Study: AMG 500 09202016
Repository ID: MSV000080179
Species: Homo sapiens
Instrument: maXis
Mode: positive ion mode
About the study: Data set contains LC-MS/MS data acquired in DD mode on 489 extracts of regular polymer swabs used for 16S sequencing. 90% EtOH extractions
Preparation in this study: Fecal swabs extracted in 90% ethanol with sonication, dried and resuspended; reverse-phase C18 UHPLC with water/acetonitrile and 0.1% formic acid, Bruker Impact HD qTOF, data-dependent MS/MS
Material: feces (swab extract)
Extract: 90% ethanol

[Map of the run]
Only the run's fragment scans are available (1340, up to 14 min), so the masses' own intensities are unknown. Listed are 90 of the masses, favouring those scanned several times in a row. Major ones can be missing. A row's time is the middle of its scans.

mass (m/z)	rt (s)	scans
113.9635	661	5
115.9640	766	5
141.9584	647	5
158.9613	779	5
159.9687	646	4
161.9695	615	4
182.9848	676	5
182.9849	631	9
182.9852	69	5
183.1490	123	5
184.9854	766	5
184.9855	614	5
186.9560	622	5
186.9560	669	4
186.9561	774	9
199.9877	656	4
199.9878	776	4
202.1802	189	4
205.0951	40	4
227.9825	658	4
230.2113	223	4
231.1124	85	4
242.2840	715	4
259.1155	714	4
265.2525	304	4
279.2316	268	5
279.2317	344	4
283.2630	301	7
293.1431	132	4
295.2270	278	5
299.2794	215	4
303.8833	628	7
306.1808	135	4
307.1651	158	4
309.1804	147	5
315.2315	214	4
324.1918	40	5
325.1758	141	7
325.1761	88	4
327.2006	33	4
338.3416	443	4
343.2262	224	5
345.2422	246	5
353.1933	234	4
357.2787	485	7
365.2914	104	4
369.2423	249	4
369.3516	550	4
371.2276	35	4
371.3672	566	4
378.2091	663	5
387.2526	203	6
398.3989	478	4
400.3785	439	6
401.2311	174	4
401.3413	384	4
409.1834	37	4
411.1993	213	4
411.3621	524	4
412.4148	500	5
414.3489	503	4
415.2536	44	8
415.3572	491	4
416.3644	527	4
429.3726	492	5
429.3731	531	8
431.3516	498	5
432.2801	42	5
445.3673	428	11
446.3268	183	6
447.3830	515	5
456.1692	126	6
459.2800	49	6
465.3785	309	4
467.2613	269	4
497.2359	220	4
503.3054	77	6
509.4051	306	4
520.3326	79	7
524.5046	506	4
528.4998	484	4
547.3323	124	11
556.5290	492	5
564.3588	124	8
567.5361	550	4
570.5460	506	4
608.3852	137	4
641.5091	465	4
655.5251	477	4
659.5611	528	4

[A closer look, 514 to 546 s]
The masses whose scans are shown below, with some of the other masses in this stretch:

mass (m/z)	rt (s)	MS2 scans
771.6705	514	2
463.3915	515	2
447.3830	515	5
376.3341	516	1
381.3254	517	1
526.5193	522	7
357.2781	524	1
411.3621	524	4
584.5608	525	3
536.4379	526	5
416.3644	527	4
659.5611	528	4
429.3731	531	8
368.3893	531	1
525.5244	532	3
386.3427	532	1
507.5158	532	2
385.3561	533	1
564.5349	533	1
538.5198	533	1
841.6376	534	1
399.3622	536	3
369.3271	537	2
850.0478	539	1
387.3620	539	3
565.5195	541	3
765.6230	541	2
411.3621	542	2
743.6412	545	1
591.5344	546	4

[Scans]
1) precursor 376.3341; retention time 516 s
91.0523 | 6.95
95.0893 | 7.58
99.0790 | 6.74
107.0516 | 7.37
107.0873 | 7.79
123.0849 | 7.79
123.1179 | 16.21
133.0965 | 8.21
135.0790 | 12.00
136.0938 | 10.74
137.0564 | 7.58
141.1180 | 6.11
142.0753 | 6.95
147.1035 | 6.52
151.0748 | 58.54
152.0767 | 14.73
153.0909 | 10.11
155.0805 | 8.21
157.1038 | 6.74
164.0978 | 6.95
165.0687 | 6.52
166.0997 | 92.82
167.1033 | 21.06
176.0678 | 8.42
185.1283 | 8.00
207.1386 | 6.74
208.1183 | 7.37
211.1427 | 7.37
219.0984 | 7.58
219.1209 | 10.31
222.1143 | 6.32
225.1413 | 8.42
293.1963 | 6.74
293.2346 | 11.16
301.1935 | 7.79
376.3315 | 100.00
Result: Fragments with one fitting formula: 153.0909 C9H13O2+, 133.0965 C5H13N2O2+. No confident formula. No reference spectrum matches.

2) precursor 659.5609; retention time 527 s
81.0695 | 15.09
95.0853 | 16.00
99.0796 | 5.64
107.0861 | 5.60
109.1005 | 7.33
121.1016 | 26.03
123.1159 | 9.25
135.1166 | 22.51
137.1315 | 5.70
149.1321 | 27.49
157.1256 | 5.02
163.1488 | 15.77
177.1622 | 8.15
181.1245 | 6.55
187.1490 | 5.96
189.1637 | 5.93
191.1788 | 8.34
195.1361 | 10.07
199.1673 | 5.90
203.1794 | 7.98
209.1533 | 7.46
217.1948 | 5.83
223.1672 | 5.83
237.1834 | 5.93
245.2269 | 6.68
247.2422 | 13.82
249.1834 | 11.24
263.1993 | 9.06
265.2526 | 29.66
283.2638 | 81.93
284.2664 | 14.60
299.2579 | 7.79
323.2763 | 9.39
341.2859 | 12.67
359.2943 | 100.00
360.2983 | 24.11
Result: C42H75O5+; most likely C42H74O5 as [M+H]+. No structure assigned. Likely class: Steroids and steroid derivatives.
Assigned peaks:
- 81.0695 = C6H9+
- 95.0853 = C7H11+
- 99.0796 = C6H11O+
- 107.0861 = C8H11+
- 109.1005 = C8H13+
- 121.1016 = C9H13+
- 123.1159 = C9H15+
- 135.1166 = C10H15+
- 137.1315 = C10H17+
- 149.1321 = C11H17+
- 163.1488 = C12H19+
- 189.1637 = C14H21+
- 191.1788 = C14H23+
- 203.1794 = C15H23+
- 209.1533 = C13H21O2+
- 217.1948 = C16H25+
- 245.2269 = C18H29+
- 247.2422 = C18H31+
- 263.1993 = C17H27O2+
- 265.2526 = C18H33O+
- 283.2638 = C18H35O2+
- 299.2579 = C18H35O3+
- 359.2943 = C24H39O2+

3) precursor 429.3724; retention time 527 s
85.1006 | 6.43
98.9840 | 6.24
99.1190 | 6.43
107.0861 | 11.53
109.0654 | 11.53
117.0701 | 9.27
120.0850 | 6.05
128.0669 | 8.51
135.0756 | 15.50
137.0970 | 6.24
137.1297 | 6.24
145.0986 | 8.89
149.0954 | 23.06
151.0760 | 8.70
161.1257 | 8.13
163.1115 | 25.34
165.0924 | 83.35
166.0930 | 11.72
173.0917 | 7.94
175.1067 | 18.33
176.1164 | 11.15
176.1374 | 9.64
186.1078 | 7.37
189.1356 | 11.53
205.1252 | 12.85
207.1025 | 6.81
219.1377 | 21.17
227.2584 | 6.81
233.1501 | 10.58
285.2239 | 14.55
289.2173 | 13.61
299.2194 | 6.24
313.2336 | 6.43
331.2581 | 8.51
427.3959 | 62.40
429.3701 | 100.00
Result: Ion formula probably C29H49O2+.

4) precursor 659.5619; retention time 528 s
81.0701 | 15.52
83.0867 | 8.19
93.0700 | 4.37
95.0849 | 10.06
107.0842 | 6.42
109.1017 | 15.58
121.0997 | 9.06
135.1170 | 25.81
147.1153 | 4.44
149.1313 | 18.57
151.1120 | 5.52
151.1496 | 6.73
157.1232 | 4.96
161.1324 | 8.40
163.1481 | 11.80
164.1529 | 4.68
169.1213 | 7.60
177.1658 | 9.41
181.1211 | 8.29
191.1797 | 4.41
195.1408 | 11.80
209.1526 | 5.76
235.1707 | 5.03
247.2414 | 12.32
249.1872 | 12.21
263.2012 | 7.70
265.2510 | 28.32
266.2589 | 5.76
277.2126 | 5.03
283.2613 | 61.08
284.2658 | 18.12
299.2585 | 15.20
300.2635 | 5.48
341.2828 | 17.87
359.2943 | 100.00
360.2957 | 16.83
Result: C42H75O5+; most likely C42H74O5 as [M+H]+. No structure assigned. Likely class: Steroids and steroid derivatives.
Assigned peaks:
- 81.0701 = C6H9+
- 93.0700 = C7H9+
- 95.0849 = C7H11+
- 109.1017 = C8H13+
- 135.1170 = C10H15+
- 149.1313 = C11H17+
- 151.1120 = C10H15O+
- 161.1324 = C12H17+
- 163.1481 = C12H19+
- 169.1213 = C10H17O2+
- 181.1211 = C11H17O2+
- 191.1797 = C14H23+
- 209.1526 = C13H21O2+
- 247.2414 = C18H31+
- 263.2012 = C17H27O2+
- 299.2585 = C18H35O3+
- 341.2828 = C24H37O+
- 359.2943 = C24H39O2+

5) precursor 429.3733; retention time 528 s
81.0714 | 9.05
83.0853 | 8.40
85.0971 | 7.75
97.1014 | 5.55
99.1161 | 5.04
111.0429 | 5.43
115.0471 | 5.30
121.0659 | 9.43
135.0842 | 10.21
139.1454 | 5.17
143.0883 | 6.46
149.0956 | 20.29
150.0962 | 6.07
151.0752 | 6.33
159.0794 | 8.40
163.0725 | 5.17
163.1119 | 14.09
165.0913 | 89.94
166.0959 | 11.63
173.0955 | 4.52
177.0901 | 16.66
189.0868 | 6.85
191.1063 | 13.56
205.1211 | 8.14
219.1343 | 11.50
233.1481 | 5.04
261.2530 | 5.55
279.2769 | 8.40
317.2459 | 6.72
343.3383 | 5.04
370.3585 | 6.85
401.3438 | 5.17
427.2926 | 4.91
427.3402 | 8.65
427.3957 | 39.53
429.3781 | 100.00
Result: Fragments with one fitting formula: 165.0913 C10H13O2+, 163.1119 C11H15O+, 149.0956 C10H13O+, 97.1014 C7H13+, 83.0853 C6H11+. No confident formula. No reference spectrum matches.

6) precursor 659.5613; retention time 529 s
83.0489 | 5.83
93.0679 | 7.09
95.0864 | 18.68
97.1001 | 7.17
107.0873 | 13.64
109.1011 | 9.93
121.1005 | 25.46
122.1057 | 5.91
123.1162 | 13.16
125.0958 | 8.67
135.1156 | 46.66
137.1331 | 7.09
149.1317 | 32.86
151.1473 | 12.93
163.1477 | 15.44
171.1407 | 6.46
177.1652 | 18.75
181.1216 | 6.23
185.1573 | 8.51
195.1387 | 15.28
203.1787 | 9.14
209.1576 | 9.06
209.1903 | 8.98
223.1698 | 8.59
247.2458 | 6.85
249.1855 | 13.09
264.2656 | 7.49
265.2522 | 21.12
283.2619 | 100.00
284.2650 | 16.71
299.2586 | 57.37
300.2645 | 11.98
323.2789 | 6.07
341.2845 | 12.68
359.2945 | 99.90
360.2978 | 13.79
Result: C42H75O5+; most likely C42H74O5 as [M+H]+. No structure assigned. Likely class: Steroids and steroid derivatives.
Assigned peaks:
- 83.0489 = C5H7O+
- 97.1001 = C7H13+
- 109.1011 = C8H13+
- 121.1005 = C9H13+
- 123.1162 = C9H15+
- 125.0958 = C8H13O+
- 137.1331 = C10H17+
- 149.1317 = C11H17+
- 151.1473 = C11H19+
- 163.1477 = C12H19+
- 181.1216 = C11H17O2+
- 195.1387 = C12H19O2+
- 203.1787 = C15H23+
- 209.1903 = C14H25O+
- 223.1698 = C14H23O2+
- 249.1855 = C16H25O2+
- 265.2522 = C18H33O+
- 283.2619 = C18H35O2+
- 299.2586 = C18H35O3+
- 341.2845 = C24H37O+
- 359.2945 = C24H39O2+

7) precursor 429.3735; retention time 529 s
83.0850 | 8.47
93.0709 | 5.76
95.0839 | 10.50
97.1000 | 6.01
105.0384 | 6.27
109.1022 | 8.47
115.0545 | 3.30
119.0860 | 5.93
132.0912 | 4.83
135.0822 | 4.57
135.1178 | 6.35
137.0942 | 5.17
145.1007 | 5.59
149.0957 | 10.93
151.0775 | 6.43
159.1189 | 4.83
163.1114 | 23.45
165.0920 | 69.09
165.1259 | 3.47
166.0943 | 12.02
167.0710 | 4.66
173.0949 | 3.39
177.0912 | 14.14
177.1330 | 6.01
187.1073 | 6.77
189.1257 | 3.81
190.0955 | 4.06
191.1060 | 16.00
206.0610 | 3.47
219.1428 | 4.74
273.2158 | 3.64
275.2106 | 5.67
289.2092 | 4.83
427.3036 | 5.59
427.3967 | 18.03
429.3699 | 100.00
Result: Composition C29H49O2+; not identified further. This scan alone may not settle the call.

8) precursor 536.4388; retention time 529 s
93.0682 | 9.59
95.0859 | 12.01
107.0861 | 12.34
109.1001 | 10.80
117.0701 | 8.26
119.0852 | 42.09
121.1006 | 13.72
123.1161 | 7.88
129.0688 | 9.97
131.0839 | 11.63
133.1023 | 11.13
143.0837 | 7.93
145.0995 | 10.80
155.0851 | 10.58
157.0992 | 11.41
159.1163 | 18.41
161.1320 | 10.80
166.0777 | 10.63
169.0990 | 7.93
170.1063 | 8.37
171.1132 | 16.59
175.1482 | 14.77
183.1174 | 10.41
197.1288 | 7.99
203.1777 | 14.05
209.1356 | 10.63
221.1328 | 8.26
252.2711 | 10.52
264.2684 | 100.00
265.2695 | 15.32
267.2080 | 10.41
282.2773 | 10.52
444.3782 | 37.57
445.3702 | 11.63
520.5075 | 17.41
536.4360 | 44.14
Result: Fragments with one fitting formula: 171.1132 C8H15N2O2+, 161.1320 C12H17+, 159.1163 C12H15+, 155.0851 C12H11+, 123.1161 C9H15+, 121.1006 C9H13+, 119.0852 C9H11+, 117.0701 C9H9+, 95.0859 C7H11+. No confident formula. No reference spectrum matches.

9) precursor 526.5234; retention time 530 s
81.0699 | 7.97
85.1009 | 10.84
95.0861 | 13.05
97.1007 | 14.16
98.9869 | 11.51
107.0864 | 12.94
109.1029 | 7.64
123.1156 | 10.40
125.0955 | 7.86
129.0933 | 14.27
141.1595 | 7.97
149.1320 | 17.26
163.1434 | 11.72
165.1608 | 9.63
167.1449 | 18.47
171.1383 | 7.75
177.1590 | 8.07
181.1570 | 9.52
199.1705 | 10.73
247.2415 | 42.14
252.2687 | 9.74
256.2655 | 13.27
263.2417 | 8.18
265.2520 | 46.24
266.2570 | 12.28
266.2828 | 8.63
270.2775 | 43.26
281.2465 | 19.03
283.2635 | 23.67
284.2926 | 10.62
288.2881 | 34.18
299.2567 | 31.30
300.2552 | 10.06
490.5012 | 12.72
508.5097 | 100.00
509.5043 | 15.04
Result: Losses from the precursor: 2 H2O to 490.5012. Fragments with one fitting formula: 171.1383 C10H19O2+, 163.1434 C7H19N2O2+, 149.1320 C11H17+, 97.1007 C7H13+, 85.1009 C6H13+, 81.0699 C6H9+. No confident formula. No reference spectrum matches.

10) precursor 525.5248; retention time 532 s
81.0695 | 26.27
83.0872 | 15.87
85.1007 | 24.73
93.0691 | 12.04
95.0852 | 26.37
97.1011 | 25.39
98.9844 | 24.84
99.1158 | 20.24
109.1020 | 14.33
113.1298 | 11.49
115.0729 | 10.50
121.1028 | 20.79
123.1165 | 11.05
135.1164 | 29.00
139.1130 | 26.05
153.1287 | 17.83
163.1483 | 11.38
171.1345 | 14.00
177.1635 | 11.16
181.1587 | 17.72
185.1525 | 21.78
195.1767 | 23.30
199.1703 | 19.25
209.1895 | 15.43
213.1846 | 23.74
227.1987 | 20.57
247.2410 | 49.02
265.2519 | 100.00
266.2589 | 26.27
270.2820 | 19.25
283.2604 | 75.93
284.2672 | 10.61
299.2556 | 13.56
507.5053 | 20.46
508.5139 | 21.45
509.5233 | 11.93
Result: Ion formula probably C34H69O3+. This scan alone may not settle the call.
Assigned peaks:
- 81.0695 = C6H9+
- 85.1007 = C6H13+
- 93.0691 = C7H9+
- 95.0852 = C7H11+
- 97.1011 = C7H13+
- 99.1158 = C7H15+
- 109.1020 = C8H13+
- 123.1165 = C9H15+
- 135.1164 = C10H15+
- 163.1483 = C12H19+
- 177.1635 = C13H21+
- 181.1587 = C12H21O+
- 185.1525 = C11H21O2+
- 209.1895 = C14H25O+
- 213.1846 = C13H25O2+
- 247.2410 = C18H31+
- 265.2519 = C18H33O+

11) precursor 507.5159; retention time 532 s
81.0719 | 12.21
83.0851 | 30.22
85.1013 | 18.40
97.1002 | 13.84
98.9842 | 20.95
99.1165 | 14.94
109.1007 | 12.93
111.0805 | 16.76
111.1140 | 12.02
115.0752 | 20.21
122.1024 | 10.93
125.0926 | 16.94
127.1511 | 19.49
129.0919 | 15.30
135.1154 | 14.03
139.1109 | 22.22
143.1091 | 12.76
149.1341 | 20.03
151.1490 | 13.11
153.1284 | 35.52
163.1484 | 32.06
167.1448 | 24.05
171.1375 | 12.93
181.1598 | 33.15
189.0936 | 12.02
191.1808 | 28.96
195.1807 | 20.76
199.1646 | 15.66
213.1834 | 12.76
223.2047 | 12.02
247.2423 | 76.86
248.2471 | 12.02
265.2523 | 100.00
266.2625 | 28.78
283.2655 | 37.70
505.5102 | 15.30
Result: Fragments with one fitting formula: 171.1375 C10H19O2+, 163.1484 C12H19+, 115.0752 C6H11O2+, 111.0805 C7H11O+, 109.1007 C8H13+, 99.1165 C7H15+, 85.1013 C6H13+, 83.0851 C6H11+. No confident formula. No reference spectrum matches.

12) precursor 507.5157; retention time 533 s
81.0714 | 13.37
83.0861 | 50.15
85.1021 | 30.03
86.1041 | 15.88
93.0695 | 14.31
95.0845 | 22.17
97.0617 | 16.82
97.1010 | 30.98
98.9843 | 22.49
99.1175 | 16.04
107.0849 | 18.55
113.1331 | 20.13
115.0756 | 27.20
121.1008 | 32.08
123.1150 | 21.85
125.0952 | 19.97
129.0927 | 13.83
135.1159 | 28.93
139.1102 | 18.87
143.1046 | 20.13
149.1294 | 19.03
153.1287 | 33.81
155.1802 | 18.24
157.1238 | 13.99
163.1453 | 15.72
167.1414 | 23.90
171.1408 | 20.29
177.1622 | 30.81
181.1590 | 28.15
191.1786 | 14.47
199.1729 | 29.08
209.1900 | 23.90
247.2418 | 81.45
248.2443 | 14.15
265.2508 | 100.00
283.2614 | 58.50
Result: Fragments with one fitting formula: 121.1008 C9H13+, 115.0756 C6H11O2+, 107.0849 C8H11+, 97.1010 C7H13+, 93.0695 C7H9+. No confident formula. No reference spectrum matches.

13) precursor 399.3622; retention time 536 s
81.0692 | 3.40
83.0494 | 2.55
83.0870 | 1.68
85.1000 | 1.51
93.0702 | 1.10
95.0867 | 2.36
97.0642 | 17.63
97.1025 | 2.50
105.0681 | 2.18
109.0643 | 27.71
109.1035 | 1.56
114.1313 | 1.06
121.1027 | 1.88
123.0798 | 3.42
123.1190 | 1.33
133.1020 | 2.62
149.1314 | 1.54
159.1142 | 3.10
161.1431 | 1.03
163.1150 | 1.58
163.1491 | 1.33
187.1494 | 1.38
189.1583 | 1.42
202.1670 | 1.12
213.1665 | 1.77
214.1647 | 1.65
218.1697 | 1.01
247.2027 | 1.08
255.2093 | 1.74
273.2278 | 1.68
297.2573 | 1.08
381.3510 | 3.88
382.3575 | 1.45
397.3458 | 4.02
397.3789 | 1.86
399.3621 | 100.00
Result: [M+H]+ of C28H46O; best candidate, uncertain: campest-4-en-3-one, CC(C)C(C)CCC(C)C1CCC2C3CCC4=CC(=O)CCC4(C)C3CCC12C. Likely class: Steroids and steroid derivatives.
Assigned peaks:
- 81.0692 = C6H9+
- 83.0494 = C5H7O+
- 97.0642 = C6H9O+
- 109.0643 = C7H9O+
- 123.0798 = C8H11O+
- 149.1314 = C11H17+
- 381.3510 = C28H45+
- 399.3621 = precursor
Candidates for C28H46O [M+H]+, with the chance of each:
- campest-4-en-3-one, CC(C)C(C)CCC(C)C1CCC2C3CCC4=CC(=O)CCC4(C)C3CCC12C, p=67%
- CCC(C)CCCC(C)C1CCC2C3CCC4=CC(=O)CCC4(C)C3CCC12C, p=3%
- other, p=30%

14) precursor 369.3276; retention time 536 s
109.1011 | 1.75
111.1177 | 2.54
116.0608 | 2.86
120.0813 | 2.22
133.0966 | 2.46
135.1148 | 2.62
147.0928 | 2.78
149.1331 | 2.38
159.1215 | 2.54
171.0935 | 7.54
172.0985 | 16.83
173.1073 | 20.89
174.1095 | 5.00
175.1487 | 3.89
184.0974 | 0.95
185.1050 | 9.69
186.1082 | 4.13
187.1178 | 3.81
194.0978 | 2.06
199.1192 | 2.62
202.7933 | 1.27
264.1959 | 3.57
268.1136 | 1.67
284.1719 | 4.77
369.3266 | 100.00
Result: Ion formula probably C25H41N2+. This scan alone may not settle the call.

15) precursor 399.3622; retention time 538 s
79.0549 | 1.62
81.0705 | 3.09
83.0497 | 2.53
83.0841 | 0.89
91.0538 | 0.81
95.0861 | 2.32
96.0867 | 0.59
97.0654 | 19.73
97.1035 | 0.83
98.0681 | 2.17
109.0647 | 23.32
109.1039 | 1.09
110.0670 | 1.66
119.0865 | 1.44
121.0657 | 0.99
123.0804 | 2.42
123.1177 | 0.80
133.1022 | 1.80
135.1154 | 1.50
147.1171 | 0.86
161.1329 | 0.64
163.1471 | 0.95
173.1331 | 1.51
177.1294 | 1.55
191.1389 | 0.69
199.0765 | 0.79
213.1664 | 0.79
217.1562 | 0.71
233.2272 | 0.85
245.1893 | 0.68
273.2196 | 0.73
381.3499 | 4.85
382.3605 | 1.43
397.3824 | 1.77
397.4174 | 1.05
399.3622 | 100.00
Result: [M+H]+ of C28H46O; best candidate, uncertain: campest-4-en-3-one, CC(C)C(C)CCC(C)C1CCC2C3CCC4=CC(=O)CCC4(C)C3CCC12C. Likely class: Steroids and steroid derivatives.
Assigned peaks:
- 79.0549 = C6H7+
- 81.0705 = C6H9+
- 83.0497 = C5H7O+
- 95.0861 = C7H11+
- 97.0654 = C6H9O+
- 109.0647 = C7H9O+
- 123.0804 = C8H11O+
- 163.1471 = C12H19+
- 173.1331 = C13H17+
- 381.3499 = C28H45+
- 399.3622 = precursor
Candidates for C28H46O [M+H]+, with the chance of each:
- campest-4-en-3-one, CC(C)C(C)CCC(C)C1CCC2C3CCC4=CC(=O)CCC4(C)C3CCC12C, p=67%
- CCC(C)CCCC(C)C1CCC2C3CCC4=CC(=O)CCC4(C)C3CCC12C, p=3%
- other, p=30%

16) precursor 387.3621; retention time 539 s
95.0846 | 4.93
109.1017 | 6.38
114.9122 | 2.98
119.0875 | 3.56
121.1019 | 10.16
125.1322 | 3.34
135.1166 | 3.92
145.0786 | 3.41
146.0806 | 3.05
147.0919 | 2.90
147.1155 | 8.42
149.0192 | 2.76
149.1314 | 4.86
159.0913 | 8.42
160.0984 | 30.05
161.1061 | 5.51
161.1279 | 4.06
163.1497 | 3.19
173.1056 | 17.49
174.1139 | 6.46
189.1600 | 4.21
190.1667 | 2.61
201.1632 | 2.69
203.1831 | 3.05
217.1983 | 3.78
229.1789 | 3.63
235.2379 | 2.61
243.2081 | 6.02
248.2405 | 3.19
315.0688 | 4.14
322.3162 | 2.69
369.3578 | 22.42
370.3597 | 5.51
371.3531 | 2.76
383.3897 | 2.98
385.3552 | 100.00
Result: Composition C27H47O+; not identified further. This scan alone may not settle the call. Some main peaks are unassigned, so the spectrum may be mixed.

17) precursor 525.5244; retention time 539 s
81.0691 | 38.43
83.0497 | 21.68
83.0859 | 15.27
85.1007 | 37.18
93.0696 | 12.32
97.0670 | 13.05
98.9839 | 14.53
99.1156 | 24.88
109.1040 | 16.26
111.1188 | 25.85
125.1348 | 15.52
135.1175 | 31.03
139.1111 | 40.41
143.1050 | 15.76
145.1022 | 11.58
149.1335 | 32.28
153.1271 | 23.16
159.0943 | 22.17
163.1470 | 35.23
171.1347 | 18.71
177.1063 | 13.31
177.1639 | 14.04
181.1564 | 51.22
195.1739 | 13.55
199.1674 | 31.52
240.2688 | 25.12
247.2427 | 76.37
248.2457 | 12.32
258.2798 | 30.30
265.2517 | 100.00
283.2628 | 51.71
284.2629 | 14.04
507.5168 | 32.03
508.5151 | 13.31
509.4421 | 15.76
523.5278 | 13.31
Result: Ion formula probably C34H69O3+. This scan alone may not settle the call.
Assigned peaks:
- 81.0691 = C6H9+
- 83.0497 = C5H7O+
- 83.0859 = C6H11+
- 85.1007 = C6H13+
- 93.0696 = C7H9+
- 135.1175 = C10H15+
- 139.1111 = C9H15O+
- 153.1271 = C10H17O+
- 163.1470 = C12H19+
- 177.1639 = C13H21+
- 195.1739 = C13H23O+
- 247.2427 = C18H31+
- 265.2517 = C18H33O+
- 283.2628 = C18H35O2+

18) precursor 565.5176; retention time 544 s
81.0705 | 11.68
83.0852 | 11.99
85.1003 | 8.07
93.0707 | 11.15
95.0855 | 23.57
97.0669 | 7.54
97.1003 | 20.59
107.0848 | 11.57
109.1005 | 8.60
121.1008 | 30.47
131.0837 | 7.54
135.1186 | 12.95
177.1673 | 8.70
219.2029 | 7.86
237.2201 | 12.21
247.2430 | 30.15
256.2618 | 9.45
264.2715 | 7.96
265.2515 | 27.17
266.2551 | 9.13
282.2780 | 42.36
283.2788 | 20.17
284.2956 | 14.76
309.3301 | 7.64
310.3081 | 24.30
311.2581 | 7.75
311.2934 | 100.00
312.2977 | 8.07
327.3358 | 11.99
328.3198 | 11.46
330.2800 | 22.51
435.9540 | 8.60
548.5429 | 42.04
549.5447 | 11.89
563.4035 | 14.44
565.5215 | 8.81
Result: Ion formula probably C36H69O4+. Likely class: Fatty Acyls.
Assigned peaks:
- 81.0705 = C6H9+
- 83.0852 = C6H11+
- 85.1003 = C6H13+
- 93.0707 = C7H9+
- 95.0855 = C7H11+
- 97.1003 = C7H13+
- 107.0848 = C8H11+
- 109.1005 = C8H13+
- 121.1008 = C9H13+
- 237.2201 = C16H29O+
- 265.2515 = C18H33O+
- 311.2581 = C19H35O3+
- 311.2934 = C20H39O2+
- 565.5215 = precursor

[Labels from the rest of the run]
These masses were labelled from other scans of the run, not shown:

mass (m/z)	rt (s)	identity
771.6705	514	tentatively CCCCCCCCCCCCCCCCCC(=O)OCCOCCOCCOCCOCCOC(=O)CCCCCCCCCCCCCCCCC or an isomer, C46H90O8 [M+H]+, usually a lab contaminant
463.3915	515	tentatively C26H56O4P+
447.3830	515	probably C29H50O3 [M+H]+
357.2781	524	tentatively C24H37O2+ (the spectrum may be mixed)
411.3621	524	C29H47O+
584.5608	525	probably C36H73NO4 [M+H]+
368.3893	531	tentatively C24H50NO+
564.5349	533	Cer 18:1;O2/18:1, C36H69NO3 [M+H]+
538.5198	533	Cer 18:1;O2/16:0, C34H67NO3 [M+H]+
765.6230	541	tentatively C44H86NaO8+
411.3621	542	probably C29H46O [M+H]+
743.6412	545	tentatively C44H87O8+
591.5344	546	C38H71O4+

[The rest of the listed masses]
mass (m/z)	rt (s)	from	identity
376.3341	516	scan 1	no label
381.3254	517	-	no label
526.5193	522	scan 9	no label
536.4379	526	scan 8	no label
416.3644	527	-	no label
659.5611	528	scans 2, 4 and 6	probably C42H74O5 [M+H]+
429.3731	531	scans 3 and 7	tentatively C29H49O2+
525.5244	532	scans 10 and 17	tentatively C34H69O3+
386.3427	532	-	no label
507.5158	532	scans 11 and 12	no label
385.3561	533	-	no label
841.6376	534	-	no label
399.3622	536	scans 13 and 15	tentatively campest-4-en-3-one, C28H46O [M+H]+
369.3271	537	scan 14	tentatively C25H41N2+
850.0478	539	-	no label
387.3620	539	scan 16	probably C27H47O+ (the spectrum may be mixed)
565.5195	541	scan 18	tentatively C36H69O4+